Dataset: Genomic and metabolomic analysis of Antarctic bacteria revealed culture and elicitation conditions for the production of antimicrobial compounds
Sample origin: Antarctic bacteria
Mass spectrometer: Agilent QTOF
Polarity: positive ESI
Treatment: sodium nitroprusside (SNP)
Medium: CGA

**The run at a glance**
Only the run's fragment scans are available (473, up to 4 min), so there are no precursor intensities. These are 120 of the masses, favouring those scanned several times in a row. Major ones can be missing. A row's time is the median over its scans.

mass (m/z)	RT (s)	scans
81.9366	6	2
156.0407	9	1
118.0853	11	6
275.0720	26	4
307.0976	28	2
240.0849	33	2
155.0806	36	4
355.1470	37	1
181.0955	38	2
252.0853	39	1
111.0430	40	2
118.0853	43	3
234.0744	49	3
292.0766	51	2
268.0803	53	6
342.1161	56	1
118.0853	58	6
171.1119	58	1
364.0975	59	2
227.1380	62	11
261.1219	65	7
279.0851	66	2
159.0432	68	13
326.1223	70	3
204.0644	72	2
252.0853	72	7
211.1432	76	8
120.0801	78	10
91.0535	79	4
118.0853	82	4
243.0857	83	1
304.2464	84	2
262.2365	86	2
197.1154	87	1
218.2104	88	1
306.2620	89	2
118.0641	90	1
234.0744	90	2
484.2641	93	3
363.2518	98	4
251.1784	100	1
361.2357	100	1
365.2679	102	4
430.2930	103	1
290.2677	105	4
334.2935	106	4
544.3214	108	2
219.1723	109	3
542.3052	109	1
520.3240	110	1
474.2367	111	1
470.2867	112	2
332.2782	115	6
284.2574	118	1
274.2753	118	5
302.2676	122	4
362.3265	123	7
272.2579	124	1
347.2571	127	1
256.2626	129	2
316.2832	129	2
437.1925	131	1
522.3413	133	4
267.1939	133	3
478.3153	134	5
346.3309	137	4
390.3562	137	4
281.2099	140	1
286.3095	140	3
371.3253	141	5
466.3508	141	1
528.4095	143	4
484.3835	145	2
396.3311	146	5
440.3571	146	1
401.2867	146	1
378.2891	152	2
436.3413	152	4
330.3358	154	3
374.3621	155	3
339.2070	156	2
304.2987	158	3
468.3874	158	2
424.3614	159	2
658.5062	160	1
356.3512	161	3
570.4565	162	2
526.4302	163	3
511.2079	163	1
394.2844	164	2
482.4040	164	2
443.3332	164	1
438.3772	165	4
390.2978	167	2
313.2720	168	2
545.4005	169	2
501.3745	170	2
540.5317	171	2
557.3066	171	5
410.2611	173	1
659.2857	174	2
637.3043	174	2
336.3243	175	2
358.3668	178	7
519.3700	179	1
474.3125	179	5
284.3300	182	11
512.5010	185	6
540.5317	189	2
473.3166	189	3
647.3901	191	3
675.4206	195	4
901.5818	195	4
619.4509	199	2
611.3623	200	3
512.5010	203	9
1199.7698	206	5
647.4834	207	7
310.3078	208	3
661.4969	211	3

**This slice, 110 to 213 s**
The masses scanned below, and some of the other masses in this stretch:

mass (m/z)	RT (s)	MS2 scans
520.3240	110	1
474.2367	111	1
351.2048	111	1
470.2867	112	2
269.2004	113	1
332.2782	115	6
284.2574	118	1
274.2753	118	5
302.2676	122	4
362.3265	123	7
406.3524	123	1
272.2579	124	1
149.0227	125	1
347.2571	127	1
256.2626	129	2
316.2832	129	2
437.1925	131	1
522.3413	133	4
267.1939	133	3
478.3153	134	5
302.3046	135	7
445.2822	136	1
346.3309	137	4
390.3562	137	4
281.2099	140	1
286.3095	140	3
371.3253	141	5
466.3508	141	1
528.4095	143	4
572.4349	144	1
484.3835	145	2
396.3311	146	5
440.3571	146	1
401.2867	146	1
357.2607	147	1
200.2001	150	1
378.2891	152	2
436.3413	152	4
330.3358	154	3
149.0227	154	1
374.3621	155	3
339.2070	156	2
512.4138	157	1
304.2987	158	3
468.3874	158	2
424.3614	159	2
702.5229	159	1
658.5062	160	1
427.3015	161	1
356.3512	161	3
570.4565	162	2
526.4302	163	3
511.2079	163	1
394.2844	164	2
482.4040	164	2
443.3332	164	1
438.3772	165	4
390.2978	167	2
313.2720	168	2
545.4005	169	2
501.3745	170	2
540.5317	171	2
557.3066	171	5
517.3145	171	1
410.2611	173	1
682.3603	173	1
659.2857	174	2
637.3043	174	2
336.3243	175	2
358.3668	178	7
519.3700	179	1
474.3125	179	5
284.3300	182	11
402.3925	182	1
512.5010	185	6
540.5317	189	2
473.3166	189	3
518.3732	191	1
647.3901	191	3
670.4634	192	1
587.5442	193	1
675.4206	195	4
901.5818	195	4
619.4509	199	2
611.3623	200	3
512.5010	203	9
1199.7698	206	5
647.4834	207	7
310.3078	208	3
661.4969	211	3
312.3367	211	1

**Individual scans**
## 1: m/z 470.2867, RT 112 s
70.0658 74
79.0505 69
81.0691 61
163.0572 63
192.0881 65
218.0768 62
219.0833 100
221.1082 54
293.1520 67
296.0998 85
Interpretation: Best ion formula, uncertain: C26H41NNaO5+. This ion alone may not settle the call. (p = 0.63).
Peaks: 293.1520 C18H22NaO2+ | 218.0768 C10H13NNaO3+ | 81.0691 C6H9+ | 70.0658 C4H8N+

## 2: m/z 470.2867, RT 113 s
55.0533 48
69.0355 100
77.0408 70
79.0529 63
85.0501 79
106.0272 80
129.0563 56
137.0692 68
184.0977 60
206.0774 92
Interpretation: Best ion formula, uncertain: C26H41NNaO5+. This ion alone may not settle the call. (p = 0.61).
Peaks: 206.0774 C9H13NNaO3+ | 184.0977 C9H14NO3+ | 55.0533 C4H7+

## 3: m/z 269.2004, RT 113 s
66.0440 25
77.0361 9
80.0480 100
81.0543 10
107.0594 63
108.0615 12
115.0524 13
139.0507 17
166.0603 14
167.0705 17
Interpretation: Ion C18H25N2+, likely [M+H]+ of C18H24N2; structure open. This scan alone may not settle the call. (p = 0.93).
Ranked candidates for C18H24N2 [M+H]+: 6PPD, CC(C)CC(C)Nc1ccc(Nc2ccccc2)cc1 22% | 4-N-hexan-2-yl-1-N-phenylbenzene-1,4-diamine, CCCCC(C)Nc1ccc(Nc2ccccc2)cc1 11% | not listed 67%
Peaks: 115.0524 C9H7+ | 107.0594 C6H7N2+ | 80.0480 C5H6N+

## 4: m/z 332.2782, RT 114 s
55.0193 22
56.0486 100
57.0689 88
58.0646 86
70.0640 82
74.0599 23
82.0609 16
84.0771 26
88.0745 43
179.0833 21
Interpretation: Ion C18H38NO4+, likely [M+H]+ of C18H37NO4; structure open. (p = 0.79).
Ranked candidates for C18H37NO4 [M+H]+: 13-octyl-1,4,7,10-tetraoxa-13-azacyclopentadecane, CCCCCCCCN1CCOCCOCCOCCOCC1 8% | CCCCCCCCCCN(CCO)CCOCCOC(C)=O (in silico) 4% | not listed 88%
Peaks: 88.0745 C4H10NO+ | 74.0599 C3H8NO+ | 70.0640 C4H8N+ | 58.0646 C3H8N+ | 57.0689 C4H9+ | 56.0486 C3H6N+ | 55.0193 C3H3O+

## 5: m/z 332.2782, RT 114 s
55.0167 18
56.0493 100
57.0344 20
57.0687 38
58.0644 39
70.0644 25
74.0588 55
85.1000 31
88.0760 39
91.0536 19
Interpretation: Best ion formula, uncertain: C18H38NO4+. (p = 0.59).
Peaks: 91.0536 C7H7+ | 88.0760 C4H10NO+ | 85.1000 C6H13+ | 74.0588 C3H8NO+ | 70.0644 C4H8N+ | 58.0644 C3H8N+ | 57.0687 C4H9+ | 57.0344 C3H5O+ | 56.0493 C3H6N+ | 55.0167 C3H3O+

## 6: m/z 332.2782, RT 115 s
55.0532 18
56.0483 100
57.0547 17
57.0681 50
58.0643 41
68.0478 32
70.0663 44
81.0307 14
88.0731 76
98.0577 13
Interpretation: Composition C18H38NO4+; not identified further. (p = 0.92).
Peaks: 70.0663 C4H8N+ | 68.0478 C4H6N+ | 58.0643 C3H8N+ | 57.0681 C4H9+ | 56.0483 C3H6N+ | 55.0532 C4H7+

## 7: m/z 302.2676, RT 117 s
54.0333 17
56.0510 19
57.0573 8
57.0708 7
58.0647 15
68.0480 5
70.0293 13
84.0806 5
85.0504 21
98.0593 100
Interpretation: Best ion formula, uncertain: C17H36NO3+. (p = 0.78).
Peaks: 98.0593 C5H8NO+ | 84.0806 C5H10N+ | 70.0293 C3H4NO+ | 68.0480 C4H6N+ | 58.0647 C3H8N+ | 57.0708 C4H9+ | 54.0333 C3H4N+

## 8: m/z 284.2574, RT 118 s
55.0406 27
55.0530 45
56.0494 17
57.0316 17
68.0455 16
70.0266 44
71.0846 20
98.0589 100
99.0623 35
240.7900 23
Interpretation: Best ion formula, uncertain: C17H34NO2+. (p = 0.79).
Peaks: 98.0589 C5H8NO+ | 71.0846 C5H11+ | 56.0494 C3H6N+ | 55.0530 C4H7+

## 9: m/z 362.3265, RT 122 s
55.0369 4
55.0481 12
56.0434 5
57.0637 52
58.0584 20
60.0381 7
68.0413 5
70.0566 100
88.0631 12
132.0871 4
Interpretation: Best ion formula, uncertain: C20H44NO4+. This scan alone may not settle the call. Some main peaks are unassigned, so the spectrum may be mixed.

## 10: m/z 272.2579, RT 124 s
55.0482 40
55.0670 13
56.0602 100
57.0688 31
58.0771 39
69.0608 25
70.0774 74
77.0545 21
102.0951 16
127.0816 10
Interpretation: Composition C16H34NO2+; not identified further. (p = 0.94).
Peaks: 57.0688 C4H9+

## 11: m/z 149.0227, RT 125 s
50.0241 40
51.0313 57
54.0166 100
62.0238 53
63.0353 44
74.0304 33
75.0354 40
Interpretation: Best ion formula, uncertain: C8H5O3+. This scan alone may not settle the call. Some main peaks are unassigned, so the spectrum may be mixed.

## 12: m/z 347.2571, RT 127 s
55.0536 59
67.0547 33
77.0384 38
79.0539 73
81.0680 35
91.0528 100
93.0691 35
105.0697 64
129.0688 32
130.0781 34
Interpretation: Ion C22H35O3+, likely [M+H]+ of C22H34O3; structure open. (p = 0.79).
Peaks: 129.0688 C10H9+ | 105.0697 C8H9+ | 93.0691 C7H9+ | 91.0528 C7H7+ | 81.0680 C6H9+ | 79.0539 C6H7+ | 77.0384 C6H5+ | 67.0547 C5H7+ | 55.0536 C4H7+

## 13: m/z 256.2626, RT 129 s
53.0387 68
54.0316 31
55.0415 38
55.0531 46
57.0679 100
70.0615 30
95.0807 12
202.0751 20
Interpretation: Ion C16H34NO+, likely [M+H]+ of C16H33NO; structure open. Some main peaks are unassigned, so the spectrum may be mixed.

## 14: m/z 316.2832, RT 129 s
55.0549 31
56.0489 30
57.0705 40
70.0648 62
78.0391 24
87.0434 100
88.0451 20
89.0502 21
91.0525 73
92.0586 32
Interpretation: Best ion formula, uncertain: C18H38NO3+. (p = 0.86).
Peaks: 91.0525 C7H7+ | 87.0434 C4H7O2+ | 57.0705 C4H9+ | 55.0549 C4H7+

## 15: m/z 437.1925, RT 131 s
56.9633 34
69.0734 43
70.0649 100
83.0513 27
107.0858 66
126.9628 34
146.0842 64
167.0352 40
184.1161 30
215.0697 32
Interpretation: Small ions: 107.0858 C8H11+, 70.0649 C4H8N+.

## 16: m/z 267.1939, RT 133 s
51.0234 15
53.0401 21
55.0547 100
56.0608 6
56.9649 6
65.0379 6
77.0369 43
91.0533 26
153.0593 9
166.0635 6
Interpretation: Composition C16H27O3+; not identified further. (p = 0.98).
Peaks: 91.0533 C7H7+ | 77.0369 C6H5+ | 65.0379 C5H5+ | 55.0547 C4H7+ | 51.0234 C4H3+

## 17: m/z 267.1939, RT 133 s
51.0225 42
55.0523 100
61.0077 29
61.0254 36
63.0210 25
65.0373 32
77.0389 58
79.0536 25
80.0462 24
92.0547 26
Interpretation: Composition C16H27O3+; not identified further. This scan alone may not settle the call.

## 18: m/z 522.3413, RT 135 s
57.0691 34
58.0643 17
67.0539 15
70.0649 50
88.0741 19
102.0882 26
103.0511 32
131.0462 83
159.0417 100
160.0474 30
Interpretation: Small ions: 88.0741 C4H10NO+, 70.0649 C4H8N+, 58.0643 C3H8N+, 57.0691 C4H9+.

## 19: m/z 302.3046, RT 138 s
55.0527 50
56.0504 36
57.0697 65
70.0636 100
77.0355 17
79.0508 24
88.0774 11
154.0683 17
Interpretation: Composition C18H40NO2+; not identified further. (p = 0.99).
Peaks: 70.0636 C4H8N+ | 57.0697 C4H9+ | 56.0504 C3H6N+ | 55.0527 C4H7+

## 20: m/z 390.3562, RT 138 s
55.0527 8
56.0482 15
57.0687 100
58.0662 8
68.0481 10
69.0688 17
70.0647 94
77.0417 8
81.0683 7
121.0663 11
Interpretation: Best ion formula, uncertain: C22H48NO4+. (p = 0.66).
Ranked candidates for C22H47NO4 [M+H]+: CCCCCCCCCCCCCCN(CCOCCO)CCOCCO 28% | not listed 72%
Peaks: 81.0683 C6H9+ | 70.0647 C4H8N+ | 69.0688 C5H9+ | 68.0481 C4H6N+ | 58.0662 C3H8N+ | 57.0687 C4H9+ | 56.0482 C3H6N+ | 55.0527 C4H7+

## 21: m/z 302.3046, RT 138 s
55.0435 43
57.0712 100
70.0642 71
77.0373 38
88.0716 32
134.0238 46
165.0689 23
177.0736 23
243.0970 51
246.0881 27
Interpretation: Ion C18H40NO2+, likely [M+H]+ of C18H39NO2; structure open.

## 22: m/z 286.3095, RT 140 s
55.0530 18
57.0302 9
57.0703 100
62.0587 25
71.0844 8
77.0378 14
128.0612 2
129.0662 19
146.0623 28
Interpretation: Ion C18H40NO+, likely [M+H]+ of C18H39NO; structure open. This scan alone may not settle the call. (p = 0.72).
Peaks: 71.0844 C5H11+ | 62.0587 C2H8NO+ | 57.0703 C4H9+ | 55.0530 C4H7+

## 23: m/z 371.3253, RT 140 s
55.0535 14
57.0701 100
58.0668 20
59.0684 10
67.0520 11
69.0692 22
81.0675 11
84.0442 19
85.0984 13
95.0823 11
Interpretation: Best ion formula, uncertain: C21H43N2O3+. This scan alone may not settle the call. (p = 0.78).
Peaks: 84.0442 C4H6NO+ | 69.0692 C5H9+ | 57.0701 C4H9+ | 55.0535 C4H7+

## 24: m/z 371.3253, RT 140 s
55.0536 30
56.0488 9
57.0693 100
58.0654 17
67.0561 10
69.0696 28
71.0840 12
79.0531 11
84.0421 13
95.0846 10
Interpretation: Composition C21H43N2O3+; not identified further. (p = 0.99).
Peaks: 95.0846 C7H11+ | 79.0531 C6H7+ | 71.0840 C5H11+ | 69.0696 C5H9+ | 58.0654 C3H8N+ | 57.0693 C4H9+ | 56.0488 C3H6N+ | 55.0536 C4H7+

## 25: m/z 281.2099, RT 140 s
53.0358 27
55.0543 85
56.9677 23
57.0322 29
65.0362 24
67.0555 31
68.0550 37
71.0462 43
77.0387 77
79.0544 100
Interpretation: Small ions: 79.0544 C6H7+, 77.0387 C6H5+, 67.0555 C5H7+, 57.0322 C3H5O+, 55.0543 C4H7+.

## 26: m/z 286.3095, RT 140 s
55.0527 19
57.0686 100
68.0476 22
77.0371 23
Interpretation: Best ion formula, uncertain: C18H40NO+. This scan alone may not settle the call. (p = 0.81).
Peaks: 57.0686 C4H9+ | 55.0527 C4H7+

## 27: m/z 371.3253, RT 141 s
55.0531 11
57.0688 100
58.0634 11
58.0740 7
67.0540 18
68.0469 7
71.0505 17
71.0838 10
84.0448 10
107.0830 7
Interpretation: Composition C21H43N2O3+; not identified further. (p = 0.99).
Peaks: 84.0448 C4H6NO+ | 71.0838 C5H11+ | 71.0505 C4H7O+ | 67.0540 C5H7+ | 58.0634 C3H8N+ | 57.0688 C4H9+ | 55.0531 C4H7+

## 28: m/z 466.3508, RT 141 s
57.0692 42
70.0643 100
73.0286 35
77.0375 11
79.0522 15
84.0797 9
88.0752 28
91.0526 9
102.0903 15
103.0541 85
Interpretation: Small ions: 103.0541 C8H7+, 88.0752 C4H10NO+, 84.0797 C5H10N+, 73.0286 C3H5O2+, 70.0643 C4H8N+, 57.0692 C4H9+.

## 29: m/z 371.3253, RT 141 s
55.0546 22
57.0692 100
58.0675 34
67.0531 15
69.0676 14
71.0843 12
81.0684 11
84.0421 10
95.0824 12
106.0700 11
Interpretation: Composition C21H43N2O3+; not identified further. (p = 0.99).
Peaks: 81.0684 C6H9+ | 71.0843 C5H11+ | 67.0531 C5H7+ | 57.0692 C4H9+ | 55.0546 C4H7+

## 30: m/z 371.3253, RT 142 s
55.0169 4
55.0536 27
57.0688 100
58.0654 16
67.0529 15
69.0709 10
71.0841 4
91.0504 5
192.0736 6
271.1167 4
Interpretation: Composition C21H43N2O3+; not identified further. (p = 0.99).
Peaks: 91.0504 C2H7N2O2+ | 71.0841 C5H11+ | 69.0709 C5H9+ | 67.0529 C5H7+ | 58.0654 C3H8N+ | 57.0688 C4H9+ | 55.0536 C4H7+ | 55.0169 C3H3O+

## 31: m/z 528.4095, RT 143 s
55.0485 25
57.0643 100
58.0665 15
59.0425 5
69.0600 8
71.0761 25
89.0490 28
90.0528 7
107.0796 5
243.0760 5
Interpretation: Best ion formula, uncertain: C26H58NO9+. This scan alone may not settle the call. Some main peaks are unassigned, so the spectrum may be mixed.

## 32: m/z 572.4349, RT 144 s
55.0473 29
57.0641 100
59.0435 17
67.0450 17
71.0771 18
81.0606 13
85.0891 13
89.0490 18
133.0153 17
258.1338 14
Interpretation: Composition C28H62NO10+; not identified further. This scan alone may not settle the call. Some main peaks are unassigned, so the spectrum may be mixed.

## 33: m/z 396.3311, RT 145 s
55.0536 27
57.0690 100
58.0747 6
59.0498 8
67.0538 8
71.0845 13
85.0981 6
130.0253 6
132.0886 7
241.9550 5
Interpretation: Best ion formula, uncertain: C20H46NO6+. (p = 0.68).
Ranked candidates for C20H42O6 [M+NH4]+: 2-[2-[2-[2-(2-decoxyethoxy)ethoxy]ethoxy]ethoxy]ethanol, CCCCCCCCCCOCCOCCOCCOCCOCCO 16% | CCCCC(CC)CCCOCCOCCOCCOCCOCCO 6% | CCCCCCC(C)CCOCCOCCOCCOCCOCCO 4% | not listed 74%
Peaks: 71.0845 C5H11+ | 67.0538 C5H7+ | 59.0498 C3H7O+ | 57.0690 C4H9+ | 55.0536 C4H7+

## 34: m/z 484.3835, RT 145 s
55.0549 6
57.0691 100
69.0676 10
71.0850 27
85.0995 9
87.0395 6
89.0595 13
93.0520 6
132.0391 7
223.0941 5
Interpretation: Ion C24H54NO8+, likely [M+NH4]+ of C24H50O8; structure open. (p = 0.88). Likely class: Organooxygen compounds.
Ranked candidates for C24H50O8 [M+NH4]+: CCCCCCCCCCOCCOCCOCCOCCOCCOCCOCCO 50% | CC(C)CCCCCCCOCCOCCOCCOCCOCCOCCOCCO 5% | CCCCCCCCOCCOCCOCCOCCOCCOCCOCCOCC 4% | not listed 41%
Peaks: 89.0595 C4H9O2+ | 85.0995 C6H13+ | 71.0850 C5H11+ | 57.0691 C4H9+ | 55.0549 C4H7+

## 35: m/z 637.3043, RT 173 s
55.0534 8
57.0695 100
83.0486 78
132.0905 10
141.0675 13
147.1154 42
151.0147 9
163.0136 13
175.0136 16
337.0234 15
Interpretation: Best formula C23H46N6O13 as [M+Na]+; not identified further.
Peaks: 83.0486 C5H7O+ | 57.0695 C4H9+ | 55.0534 C4H7+

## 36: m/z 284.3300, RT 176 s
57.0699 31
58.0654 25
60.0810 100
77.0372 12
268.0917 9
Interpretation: Composition C19H42N+; not identified further. (p = 1.00). Likely class: Organonitrogen compounds.
Peaks: 60.0810 C3H10N+ | 58.0654 C3H8N+ | 57.0699 C4H9+

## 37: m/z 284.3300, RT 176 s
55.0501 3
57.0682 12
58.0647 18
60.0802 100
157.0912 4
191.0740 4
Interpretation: Ion C19H42N+, likely [M]+ of C19H42N; structure open. (p = 0.97). Likely class: Organonitrogen compounds.
Ranked candidates for C19H42N [M]+: cetrimonium, CCCCCCCCCCCCCCCC[N+](C)(C)C 17% | not listed 83%
Peaks: 60.0802 C3H10N+ | 58.0647 C3H8N+ | 57.0682 C4H9+

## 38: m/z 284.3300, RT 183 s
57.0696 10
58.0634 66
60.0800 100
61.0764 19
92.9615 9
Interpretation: Composition C19H42N+; not identified further. (p = 1.00). Likely class: Organonitrogen compounds.
Peaks: 60.0800 C3H10N+ | 58.0634 C3H8N+ | 57.0696 C4H9+

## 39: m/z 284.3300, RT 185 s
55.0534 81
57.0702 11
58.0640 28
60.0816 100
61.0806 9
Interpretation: Composition C19H42N+; not identified further. (p = 1.00). Likely class: Organonitrogen compounds.
Peaks: 60.0816 C3H10N+ | 58.0640 C3H8N+ | 57.0702 C4H9+ | 55.0534 C4H7+

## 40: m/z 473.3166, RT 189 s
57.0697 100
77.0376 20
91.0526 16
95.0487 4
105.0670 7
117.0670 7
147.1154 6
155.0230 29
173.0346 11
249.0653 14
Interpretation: Composition C29H46O3P+; not identified further. (p = 0.98).
Peaks: 249.0653 C13H14O3P+ | 173.0346 C7H10O3P+ | 147.1154 C11H15+ | 91.0526 C7H7+ | 77.0376 C6H5+ | 57.0697 C4H9+

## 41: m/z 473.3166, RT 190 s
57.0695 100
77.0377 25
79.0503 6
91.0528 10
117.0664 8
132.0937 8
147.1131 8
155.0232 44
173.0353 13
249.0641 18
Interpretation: Composition C29H46O3P+; not identified further. (p = 0.98). Likely class: Benzene and substituted derivatives.
Peaks: 249.0641 C13H14O3P+ | 173.0353 C7H10O3P+ | 91.0528 C7H7+ | 77.0377 C6H5+ | 57.0695 C4H9+

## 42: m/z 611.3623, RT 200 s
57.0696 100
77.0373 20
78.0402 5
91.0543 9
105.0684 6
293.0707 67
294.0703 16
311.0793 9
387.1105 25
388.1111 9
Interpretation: Ion C40H52O3P+, likely [M+H]+ of C40H51O3P; structure open. (p = 0.96). Likely class: Benzene and substituted derivatives.
Ranked candidates for C40H51O3P [M+H]+: CC(C)(C)c1ccc(OP(=O)(Oc2ccc(C(C)(C)C)cc2C(C)(C)C)c2ccc(-c3ccccc3)cc2)c(C(C)(C)C)c1 7% | CC(C)(C)c1ccc(OP(Oc2ccccc2-c2ccccc2)Oc2ccc(C(C)(C)C)cc2C(C)(C)C)c(C(C)(C)C)c1 (in silico) 5% | CC(C)(C)c1ccc(OP(Oc2ccc(-c3ccccc3)cc2)Oc2ccc(C(C)(C)C)cc2C(C)(C)C)c(C(C)(C)C)c1 (in silico) 3% | not listed 85%
Peaks: 387.1105 C24H20O3P+ | 311.0793 C18H16O3P+ | 105.0684 C8H9+ | 91.0543 C7H7+ | 77.0373 C6H5+ | 57.0696 C4H9+

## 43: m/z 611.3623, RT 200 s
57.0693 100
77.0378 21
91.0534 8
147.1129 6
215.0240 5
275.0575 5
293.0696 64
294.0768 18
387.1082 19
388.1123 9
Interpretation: Ion C40H52O3P+, likely [M+H]+ of C40H51O3P; structure open. (p = 0.96). Likely class: Benzene and substituted derivatives.
Ranked candidates for C40H51O3P [M+H]+: CC(C)(C)c1ccc(OP(=O)(Oc2ccc(C(C)(C)C)cc2C(C)(C)C)c2ccc(-c3ccccc3)cc2)c(C(C)(C)C)c1 7% | CC(C)(C)c1ccc(OP(Oc2ccccc2-c2ccccc2)Oc2ccc(C(C)(C)C)cc2C(C)(C)C)c(C(C)(C)C)c1 (in silico) 5% | CC(C)(C)c1ccc(OP(Oc2ccc(-c3ccccc3)cc2)Oc2ccc(C(C)(C)C)cc2C(C)(C)C)c(C(C)(C)C)c1 (in silico) 3% | not listed 85%
Peaks: 91.0534 C7H7+ | 77.0378 C6H5+ | 57.0693 C4H9+

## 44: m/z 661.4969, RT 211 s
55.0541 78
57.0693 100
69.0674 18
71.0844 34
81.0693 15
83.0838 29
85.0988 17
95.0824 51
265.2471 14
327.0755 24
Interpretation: Small ions: 83.0838 C6H11+, 71.0844 C5H11+, 57.0693 C4H9+, 55.0541 C4H7+.

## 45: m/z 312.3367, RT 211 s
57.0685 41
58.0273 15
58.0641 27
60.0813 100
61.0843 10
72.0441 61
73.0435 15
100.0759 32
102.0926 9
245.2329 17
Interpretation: Small ions: 102.0926 C5H12NO+, 72.0441 C3H6NO+, 60.0813 C3H10N+, 58.0641 C3H8N+, 58.0273 C2H4NO+, 57.0685 C4H9+.

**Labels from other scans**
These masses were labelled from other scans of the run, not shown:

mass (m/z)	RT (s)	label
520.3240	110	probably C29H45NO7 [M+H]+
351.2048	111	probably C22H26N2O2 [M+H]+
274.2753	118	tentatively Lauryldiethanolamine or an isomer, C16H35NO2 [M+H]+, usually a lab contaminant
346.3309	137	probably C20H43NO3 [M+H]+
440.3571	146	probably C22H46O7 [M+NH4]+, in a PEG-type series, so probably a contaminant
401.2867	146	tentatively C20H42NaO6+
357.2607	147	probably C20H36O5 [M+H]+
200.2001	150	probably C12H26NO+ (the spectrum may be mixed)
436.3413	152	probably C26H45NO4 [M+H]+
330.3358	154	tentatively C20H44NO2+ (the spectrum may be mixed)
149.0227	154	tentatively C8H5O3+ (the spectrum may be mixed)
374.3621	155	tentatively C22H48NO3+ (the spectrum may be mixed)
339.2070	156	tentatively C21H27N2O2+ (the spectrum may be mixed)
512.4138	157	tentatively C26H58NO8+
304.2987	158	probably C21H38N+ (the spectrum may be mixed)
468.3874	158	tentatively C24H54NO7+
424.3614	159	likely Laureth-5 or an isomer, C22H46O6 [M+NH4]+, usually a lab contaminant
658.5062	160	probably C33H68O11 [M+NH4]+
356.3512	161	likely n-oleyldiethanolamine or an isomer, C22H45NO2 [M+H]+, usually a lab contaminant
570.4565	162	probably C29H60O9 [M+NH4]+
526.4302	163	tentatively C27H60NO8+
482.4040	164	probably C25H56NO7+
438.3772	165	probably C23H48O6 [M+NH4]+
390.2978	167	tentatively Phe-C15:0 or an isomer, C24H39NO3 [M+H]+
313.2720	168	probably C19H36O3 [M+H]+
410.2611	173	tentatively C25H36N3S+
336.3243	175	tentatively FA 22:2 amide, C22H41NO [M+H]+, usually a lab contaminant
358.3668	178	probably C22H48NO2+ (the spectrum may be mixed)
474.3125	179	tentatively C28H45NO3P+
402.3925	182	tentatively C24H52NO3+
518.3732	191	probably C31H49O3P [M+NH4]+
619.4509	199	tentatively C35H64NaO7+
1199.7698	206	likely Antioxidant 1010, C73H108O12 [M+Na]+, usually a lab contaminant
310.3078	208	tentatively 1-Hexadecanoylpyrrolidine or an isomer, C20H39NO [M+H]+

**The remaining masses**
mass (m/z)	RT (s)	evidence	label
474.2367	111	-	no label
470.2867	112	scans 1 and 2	tentatively C26H41NNaO5+
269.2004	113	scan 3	probably C18H24N2 [M+H]+
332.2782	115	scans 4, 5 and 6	probably C18H37NO4 [M+H]+
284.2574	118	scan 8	tentatively C17H34NO2+
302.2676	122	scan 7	tentatively C17H36NO3+
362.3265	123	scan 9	tentatively C20H44NO4+ (the spectrum may be mixed)
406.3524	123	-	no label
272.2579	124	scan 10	C16H34NO2+
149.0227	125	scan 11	tentatively C8H5O3+ (the spectrum may be mixed)
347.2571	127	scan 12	probably C22H34O3 [M+H]+
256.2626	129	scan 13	probably C16H33NO [M+H]+ (the spectrum may be mixed)
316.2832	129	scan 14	tentatively C18H38NO3+
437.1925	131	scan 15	no label
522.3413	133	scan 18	no label
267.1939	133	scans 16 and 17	C16H27O3+
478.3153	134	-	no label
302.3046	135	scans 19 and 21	probably C18H39NO2 [M+H]+
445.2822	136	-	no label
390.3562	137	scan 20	tentatively C22H48NO4+
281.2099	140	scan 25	no label
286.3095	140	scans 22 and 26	probably C18H39NO [M+H]+
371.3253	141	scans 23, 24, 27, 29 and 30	tentatively C21H43N2O3+
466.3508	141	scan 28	no label
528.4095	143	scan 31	tentatively C26H58NO9+ (the spectrum may be mixed), in a PEG-type series, so probably a contaminant
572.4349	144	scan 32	probably C28H62NO10+ (the spectrum may be mixed), in a PEG-type series, so probably a contaminant
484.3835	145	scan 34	probably C24H50O8 [M+NH4]+, in a PEG-type series, so probably a contaminant
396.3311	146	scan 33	tentatively C20H46NO6+, in a PEG-type series, so probably a contaminant
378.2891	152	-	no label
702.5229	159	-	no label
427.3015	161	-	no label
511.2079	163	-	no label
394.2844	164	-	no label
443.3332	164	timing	probably [M+Na]+ of the molecule that gives 438.3772 (C23H48O6)
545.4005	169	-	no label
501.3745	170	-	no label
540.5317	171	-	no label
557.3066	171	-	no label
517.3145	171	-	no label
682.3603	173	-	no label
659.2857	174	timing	probably [M+2Na-H]+ of the molecule that gives 637.3043 (C23H46N6O13)
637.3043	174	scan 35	probably C23H46N6O13 [M+Na]+
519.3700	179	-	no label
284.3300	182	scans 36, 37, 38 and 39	probably C19H42N [M]+
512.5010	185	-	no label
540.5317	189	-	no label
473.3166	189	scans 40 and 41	C29H46O3P+
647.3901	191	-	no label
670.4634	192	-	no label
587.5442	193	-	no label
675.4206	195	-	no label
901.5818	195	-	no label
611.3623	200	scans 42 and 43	probably C40H51O3P [M+H]+
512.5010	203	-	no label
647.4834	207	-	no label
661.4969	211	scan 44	no label
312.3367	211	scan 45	no label

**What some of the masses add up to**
- At 165 s, 2 masses probably come from one molecule, C23H48O6: 438.3772 [M+NH4]+ and 443.3332 [M+Na]+.
- At 174 s, 2 masses probably come from one molecule, C23H46N6O13: 637.3043 [M+Na]+ and 659.2857 [M+2Na-H]+.